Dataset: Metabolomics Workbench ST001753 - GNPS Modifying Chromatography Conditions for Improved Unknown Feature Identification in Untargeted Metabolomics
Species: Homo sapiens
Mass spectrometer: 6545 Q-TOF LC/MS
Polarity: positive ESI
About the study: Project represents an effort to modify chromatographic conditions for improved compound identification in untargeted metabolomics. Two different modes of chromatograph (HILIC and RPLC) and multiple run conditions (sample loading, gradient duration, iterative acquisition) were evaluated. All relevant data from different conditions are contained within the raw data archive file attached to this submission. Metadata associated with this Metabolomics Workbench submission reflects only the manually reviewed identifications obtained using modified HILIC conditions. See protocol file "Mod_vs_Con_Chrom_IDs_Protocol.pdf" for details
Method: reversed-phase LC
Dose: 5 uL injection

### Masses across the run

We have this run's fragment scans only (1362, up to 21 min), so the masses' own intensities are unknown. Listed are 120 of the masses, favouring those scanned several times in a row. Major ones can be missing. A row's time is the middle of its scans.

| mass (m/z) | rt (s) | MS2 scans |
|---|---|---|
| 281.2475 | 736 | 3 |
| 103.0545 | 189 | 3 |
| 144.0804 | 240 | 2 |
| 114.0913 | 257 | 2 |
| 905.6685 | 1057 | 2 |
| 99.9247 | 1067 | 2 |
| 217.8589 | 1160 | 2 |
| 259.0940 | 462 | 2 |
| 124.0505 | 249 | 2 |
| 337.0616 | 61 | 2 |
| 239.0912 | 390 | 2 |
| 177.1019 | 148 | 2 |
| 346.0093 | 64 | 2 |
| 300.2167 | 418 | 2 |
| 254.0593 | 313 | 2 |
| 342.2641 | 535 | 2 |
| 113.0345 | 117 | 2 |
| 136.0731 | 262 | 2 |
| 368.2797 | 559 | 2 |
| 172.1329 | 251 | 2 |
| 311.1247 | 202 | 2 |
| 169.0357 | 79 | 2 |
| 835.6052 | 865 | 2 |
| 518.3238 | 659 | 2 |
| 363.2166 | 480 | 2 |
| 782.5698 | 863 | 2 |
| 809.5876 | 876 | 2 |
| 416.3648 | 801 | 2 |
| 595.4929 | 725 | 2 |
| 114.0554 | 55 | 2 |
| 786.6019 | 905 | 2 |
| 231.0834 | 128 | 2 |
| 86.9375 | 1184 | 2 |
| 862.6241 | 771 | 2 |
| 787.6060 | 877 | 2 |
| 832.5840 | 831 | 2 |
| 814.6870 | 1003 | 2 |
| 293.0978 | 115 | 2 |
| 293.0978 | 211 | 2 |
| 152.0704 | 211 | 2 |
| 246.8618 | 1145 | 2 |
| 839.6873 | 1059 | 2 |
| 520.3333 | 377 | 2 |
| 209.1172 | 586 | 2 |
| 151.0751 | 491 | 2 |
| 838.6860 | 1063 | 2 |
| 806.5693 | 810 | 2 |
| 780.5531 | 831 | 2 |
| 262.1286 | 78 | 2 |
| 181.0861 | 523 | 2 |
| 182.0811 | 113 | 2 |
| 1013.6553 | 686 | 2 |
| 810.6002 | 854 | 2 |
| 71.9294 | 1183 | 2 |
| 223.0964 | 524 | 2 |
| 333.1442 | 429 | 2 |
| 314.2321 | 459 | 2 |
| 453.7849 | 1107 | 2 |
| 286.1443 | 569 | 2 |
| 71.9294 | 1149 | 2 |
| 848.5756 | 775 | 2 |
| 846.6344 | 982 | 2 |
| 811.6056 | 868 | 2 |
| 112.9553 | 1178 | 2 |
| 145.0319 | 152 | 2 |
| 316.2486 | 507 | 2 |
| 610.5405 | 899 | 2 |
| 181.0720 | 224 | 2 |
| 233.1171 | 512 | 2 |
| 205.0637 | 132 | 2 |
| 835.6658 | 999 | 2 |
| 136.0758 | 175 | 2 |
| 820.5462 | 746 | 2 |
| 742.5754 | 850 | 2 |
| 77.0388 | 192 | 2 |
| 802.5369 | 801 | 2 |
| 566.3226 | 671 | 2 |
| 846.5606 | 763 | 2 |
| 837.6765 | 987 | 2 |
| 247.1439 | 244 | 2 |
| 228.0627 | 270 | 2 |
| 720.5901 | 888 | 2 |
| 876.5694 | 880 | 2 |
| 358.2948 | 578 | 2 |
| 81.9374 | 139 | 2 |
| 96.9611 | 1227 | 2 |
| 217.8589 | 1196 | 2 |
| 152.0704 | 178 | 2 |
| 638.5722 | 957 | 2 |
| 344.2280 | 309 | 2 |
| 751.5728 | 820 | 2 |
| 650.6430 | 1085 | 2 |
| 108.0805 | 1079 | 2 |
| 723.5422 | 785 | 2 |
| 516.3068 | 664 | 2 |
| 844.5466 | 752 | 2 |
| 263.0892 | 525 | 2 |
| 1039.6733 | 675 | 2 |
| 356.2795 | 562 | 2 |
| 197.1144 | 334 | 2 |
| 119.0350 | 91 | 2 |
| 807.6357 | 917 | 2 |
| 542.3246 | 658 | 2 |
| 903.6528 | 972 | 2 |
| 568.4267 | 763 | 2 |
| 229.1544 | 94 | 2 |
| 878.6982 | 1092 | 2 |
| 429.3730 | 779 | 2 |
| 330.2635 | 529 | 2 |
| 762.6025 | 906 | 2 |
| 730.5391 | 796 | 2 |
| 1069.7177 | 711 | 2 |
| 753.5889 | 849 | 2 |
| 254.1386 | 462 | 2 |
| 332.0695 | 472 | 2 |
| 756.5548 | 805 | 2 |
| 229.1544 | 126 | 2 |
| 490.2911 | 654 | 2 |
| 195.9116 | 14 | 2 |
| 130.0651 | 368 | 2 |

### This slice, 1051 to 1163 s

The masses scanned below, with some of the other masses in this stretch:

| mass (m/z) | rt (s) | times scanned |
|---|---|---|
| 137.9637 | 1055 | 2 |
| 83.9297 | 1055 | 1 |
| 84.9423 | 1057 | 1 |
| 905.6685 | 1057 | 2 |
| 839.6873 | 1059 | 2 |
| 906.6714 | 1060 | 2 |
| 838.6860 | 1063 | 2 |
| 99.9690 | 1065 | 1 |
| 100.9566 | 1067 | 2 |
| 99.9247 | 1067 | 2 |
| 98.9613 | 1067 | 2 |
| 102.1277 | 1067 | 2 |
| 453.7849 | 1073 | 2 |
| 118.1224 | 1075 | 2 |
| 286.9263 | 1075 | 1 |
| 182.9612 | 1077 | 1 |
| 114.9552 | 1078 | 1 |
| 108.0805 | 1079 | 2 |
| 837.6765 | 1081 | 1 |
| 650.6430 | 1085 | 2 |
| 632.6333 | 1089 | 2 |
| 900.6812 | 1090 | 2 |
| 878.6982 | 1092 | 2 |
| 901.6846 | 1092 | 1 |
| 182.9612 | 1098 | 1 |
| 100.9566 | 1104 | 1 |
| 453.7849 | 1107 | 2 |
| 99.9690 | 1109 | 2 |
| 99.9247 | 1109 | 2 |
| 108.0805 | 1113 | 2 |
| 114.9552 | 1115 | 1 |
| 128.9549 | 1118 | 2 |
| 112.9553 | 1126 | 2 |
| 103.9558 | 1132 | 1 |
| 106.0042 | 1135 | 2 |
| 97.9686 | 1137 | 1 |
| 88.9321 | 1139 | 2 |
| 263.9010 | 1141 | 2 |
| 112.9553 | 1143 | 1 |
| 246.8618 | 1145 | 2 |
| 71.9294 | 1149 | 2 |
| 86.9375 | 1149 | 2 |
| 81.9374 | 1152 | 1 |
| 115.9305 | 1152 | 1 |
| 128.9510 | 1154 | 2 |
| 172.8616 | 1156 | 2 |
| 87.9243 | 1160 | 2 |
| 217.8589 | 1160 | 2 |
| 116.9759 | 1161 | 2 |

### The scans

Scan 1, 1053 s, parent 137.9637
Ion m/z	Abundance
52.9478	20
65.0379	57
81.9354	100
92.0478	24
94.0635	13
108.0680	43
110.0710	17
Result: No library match. No formula scored well.

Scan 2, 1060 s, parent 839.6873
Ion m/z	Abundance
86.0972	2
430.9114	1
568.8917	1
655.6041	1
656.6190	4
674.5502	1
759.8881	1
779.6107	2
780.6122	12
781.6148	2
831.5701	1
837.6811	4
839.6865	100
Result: Best ion formula, uncertain: C47H95N2NaO6P+. The selected precursor is its M+2 isotope peak.

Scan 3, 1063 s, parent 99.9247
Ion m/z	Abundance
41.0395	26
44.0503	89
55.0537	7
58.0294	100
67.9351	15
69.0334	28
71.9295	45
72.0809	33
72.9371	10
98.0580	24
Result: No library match. No formula scored well. Neutral losses: CO to 71.9295.

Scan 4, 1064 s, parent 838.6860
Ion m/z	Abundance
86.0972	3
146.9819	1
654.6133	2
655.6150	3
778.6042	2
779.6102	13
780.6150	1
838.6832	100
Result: Best ion formula, uncertain: C47H95N2NaO6P+. The selected precursor is its M+1 isotope peak.

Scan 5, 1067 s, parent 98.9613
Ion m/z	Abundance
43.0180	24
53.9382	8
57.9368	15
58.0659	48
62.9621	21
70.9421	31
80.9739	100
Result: Likely inorganic or metal-containing ion.

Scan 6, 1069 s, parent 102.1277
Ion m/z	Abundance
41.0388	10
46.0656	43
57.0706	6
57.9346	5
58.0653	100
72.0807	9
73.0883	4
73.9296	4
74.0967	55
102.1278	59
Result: [M+H]+ of C6H15N; a weak lead is Triethylamine, CCN(CC)CC or something close to it. Likely class: Organonitrogen compounds.
Structure candidates for C6H15N [M+H]+, most likely first: Triethylamine, CCN(CC)CC 0.47; not listed 0.53

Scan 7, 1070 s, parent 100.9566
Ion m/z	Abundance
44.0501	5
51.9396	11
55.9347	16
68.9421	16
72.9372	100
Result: Likely inorganic or metal-containing ion.

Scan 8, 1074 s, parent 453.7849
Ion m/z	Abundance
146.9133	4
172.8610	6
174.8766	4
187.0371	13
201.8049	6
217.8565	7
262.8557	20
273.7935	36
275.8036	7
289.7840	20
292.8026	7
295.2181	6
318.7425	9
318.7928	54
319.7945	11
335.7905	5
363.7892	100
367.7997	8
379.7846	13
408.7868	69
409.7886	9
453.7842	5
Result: Likely inorganic or metal-containing ion.

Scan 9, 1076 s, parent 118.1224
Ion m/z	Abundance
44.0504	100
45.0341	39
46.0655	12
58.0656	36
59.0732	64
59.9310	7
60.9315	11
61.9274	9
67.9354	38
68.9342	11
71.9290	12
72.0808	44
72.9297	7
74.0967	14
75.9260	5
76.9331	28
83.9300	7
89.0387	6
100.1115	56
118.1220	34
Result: Tentatively N,N-Diethylethanolamine, CCN(CC)CCO (C6H15NO, [M+H]+). This spectrum alone may not be enough to confirm it.
Structure candidates for C6H15NO [M+H]+, most likely first: N,N-Diethylethanolamine, CCN(CC)CCO 0.55; not listed 0.45

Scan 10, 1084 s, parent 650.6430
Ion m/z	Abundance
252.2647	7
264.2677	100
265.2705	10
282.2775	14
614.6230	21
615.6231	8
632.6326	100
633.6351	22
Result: Level 3: Cer 18:1;O2/24:0 | C42H83NO3 | [M+H]+. Double-bond positions are not determined.

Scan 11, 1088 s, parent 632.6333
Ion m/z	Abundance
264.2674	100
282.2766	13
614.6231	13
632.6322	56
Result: Appears at about the same time as scan 10, and the two masses fit one molecule, C42H83NO3, as [M+H]+ there and [M+H-H2O]+ here. The ion is then C42H82NO2+.

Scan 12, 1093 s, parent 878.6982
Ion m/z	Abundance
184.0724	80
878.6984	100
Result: Lipid: PC O-44:5 (C52H96NO7P, [M+H]+).

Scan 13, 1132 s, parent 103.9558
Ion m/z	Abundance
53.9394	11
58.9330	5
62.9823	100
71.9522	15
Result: Likely inorganic or metal-containing ion.

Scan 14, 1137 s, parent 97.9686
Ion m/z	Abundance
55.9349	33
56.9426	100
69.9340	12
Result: Likely inorganic or metal-containing ion.

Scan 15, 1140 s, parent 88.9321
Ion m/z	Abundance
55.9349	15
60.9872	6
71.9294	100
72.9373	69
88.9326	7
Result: Likely inorganic or metal-containing ion.

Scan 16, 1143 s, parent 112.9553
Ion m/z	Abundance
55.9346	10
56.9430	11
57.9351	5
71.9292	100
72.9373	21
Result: Likely inorganic or metal-containing ion.

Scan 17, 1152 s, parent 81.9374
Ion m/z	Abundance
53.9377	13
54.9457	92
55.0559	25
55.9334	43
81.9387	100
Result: Likely inorganic or metal-containing ion.

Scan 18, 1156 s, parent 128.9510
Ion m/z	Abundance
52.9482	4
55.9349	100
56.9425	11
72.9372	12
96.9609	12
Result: Likely inorganic or metal-containing ion.

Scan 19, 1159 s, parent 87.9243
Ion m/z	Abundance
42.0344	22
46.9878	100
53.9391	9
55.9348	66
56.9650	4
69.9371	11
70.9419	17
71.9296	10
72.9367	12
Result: Likely inorganic or metal-containing ion.

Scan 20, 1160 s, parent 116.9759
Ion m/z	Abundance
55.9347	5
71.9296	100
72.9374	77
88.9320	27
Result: Likely inorganic or metal-containing ion.

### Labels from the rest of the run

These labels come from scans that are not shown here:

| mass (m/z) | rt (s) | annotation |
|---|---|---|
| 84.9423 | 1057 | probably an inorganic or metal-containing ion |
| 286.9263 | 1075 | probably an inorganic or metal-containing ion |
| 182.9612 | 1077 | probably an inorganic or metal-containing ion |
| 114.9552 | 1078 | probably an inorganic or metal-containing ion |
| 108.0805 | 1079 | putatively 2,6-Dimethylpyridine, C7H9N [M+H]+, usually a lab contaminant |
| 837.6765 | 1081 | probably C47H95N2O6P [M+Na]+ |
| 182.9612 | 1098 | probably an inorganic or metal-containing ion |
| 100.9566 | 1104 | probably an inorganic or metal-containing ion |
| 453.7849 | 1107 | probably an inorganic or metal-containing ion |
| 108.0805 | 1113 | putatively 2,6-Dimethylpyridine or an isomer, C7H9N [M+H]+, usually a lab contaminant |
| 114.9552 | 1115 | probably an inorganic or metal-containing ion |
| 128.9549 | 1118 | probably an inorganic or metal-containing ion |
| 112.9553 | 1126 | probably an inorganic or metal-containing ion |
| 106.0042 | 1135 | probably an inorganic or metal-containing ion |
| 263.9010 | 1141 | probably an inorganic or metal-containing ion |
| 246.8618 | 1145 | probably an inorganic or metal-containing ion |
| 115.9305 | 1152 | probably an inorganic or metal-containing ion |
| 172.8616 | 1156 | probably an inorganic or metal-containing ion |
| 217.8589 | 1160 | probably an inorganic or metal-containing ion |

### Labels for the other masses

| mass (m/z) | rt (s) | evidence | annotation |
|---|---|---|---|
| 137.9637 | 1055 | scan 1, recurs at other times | no label (perhaps background, or a peak's tail) |
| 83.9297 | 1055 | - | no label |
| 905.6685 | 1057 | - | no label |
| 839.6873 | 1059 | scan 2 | perhaps an isotope peak of C47H95N2NaO6P+ |
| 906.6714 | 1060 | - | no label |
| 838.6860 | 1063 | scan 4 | perhaps an isotope peak of C47H95N2NaO6P+ |
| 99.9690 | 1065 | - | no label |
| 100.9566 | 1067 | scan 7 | probably an inorganic or metal-containing ion |
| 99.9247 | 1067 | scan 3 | no label |
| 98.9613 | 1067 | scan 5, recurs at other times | probably an inorganic or metal-containing ion (perhaps background, or a peak's tail) |
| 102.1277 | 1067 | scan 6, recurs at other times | tentatively Triethylamine or an isomer, C6H15N [M+H]+, usually a lab contaminant (perhaps background, or a peak's tail) |
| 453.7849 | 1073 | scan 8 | probably an inorganic or metal-containing ion |
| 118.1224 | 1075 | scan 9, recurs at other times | tentatively N,N-Diethylethanolamine, C6H15NO [M+H]+, usually a lab contaminant (perhaps background, or a peak's tail) |
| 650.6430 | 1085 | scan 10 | Cer 18:1;O2/24:0, C42H83NO3 [M+H]+ |
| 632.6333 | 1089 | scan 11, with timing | probably [M+H-H2O]+ of the molecule that gives 650.6430 (Cer 18:1;O2/24:0) |
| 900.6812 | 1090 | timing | probably [M+Na]+ of the molecule that gives 878.6982 (PC O-44:5) |
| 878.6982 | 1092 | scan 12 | PC O-44:5, C52H96NO7P [M+H]+ |
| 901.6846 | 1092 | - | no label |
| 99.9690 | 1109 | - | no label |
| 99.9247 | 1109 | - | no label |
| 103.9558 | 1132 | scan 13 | probably an inorganic or metal-containing ion |
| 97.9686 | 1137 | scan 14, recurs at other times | probably an inorganic or metal-containing ion (perhaps background, or a peak's tail) |
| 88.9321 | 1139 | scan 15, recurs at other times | probably an inorganic or metal-containing ion (perhaps background, or a peak's tail) |
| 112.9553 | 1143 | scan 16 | probably an inorganic or metal-containing ion |
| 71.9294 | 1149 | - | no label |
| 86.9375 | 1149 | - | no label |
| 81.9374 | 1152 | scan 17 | probably an inorganic or metal-containing ion |
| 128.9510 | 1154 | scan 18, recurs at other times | probably an inorganic or metal-containing ion (perhaps background, or a peak's tail) |
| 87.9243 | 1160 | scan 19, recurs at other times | probably an inorganic or metal-containing ion (perhaps background, or a peak's tail) |
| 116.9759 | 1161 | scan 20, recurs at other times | probably an inorganic or metal-containing ion (perhaps background, or a peak's tail) |

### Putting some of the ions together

- At 1085 s, 2 masses probably come from one molecule, Cer 18:1;O2/24:0 (C42H83NO3): 650.6430 [M+H]+ and 632.6333 [M+H-H2O]+.
- At 1092 s, 2 masses probably come from one molecule, PC O-44:5 (C52H96NO7P): 878.6982 [M+H]+ and 900.6812 [M+Na]+.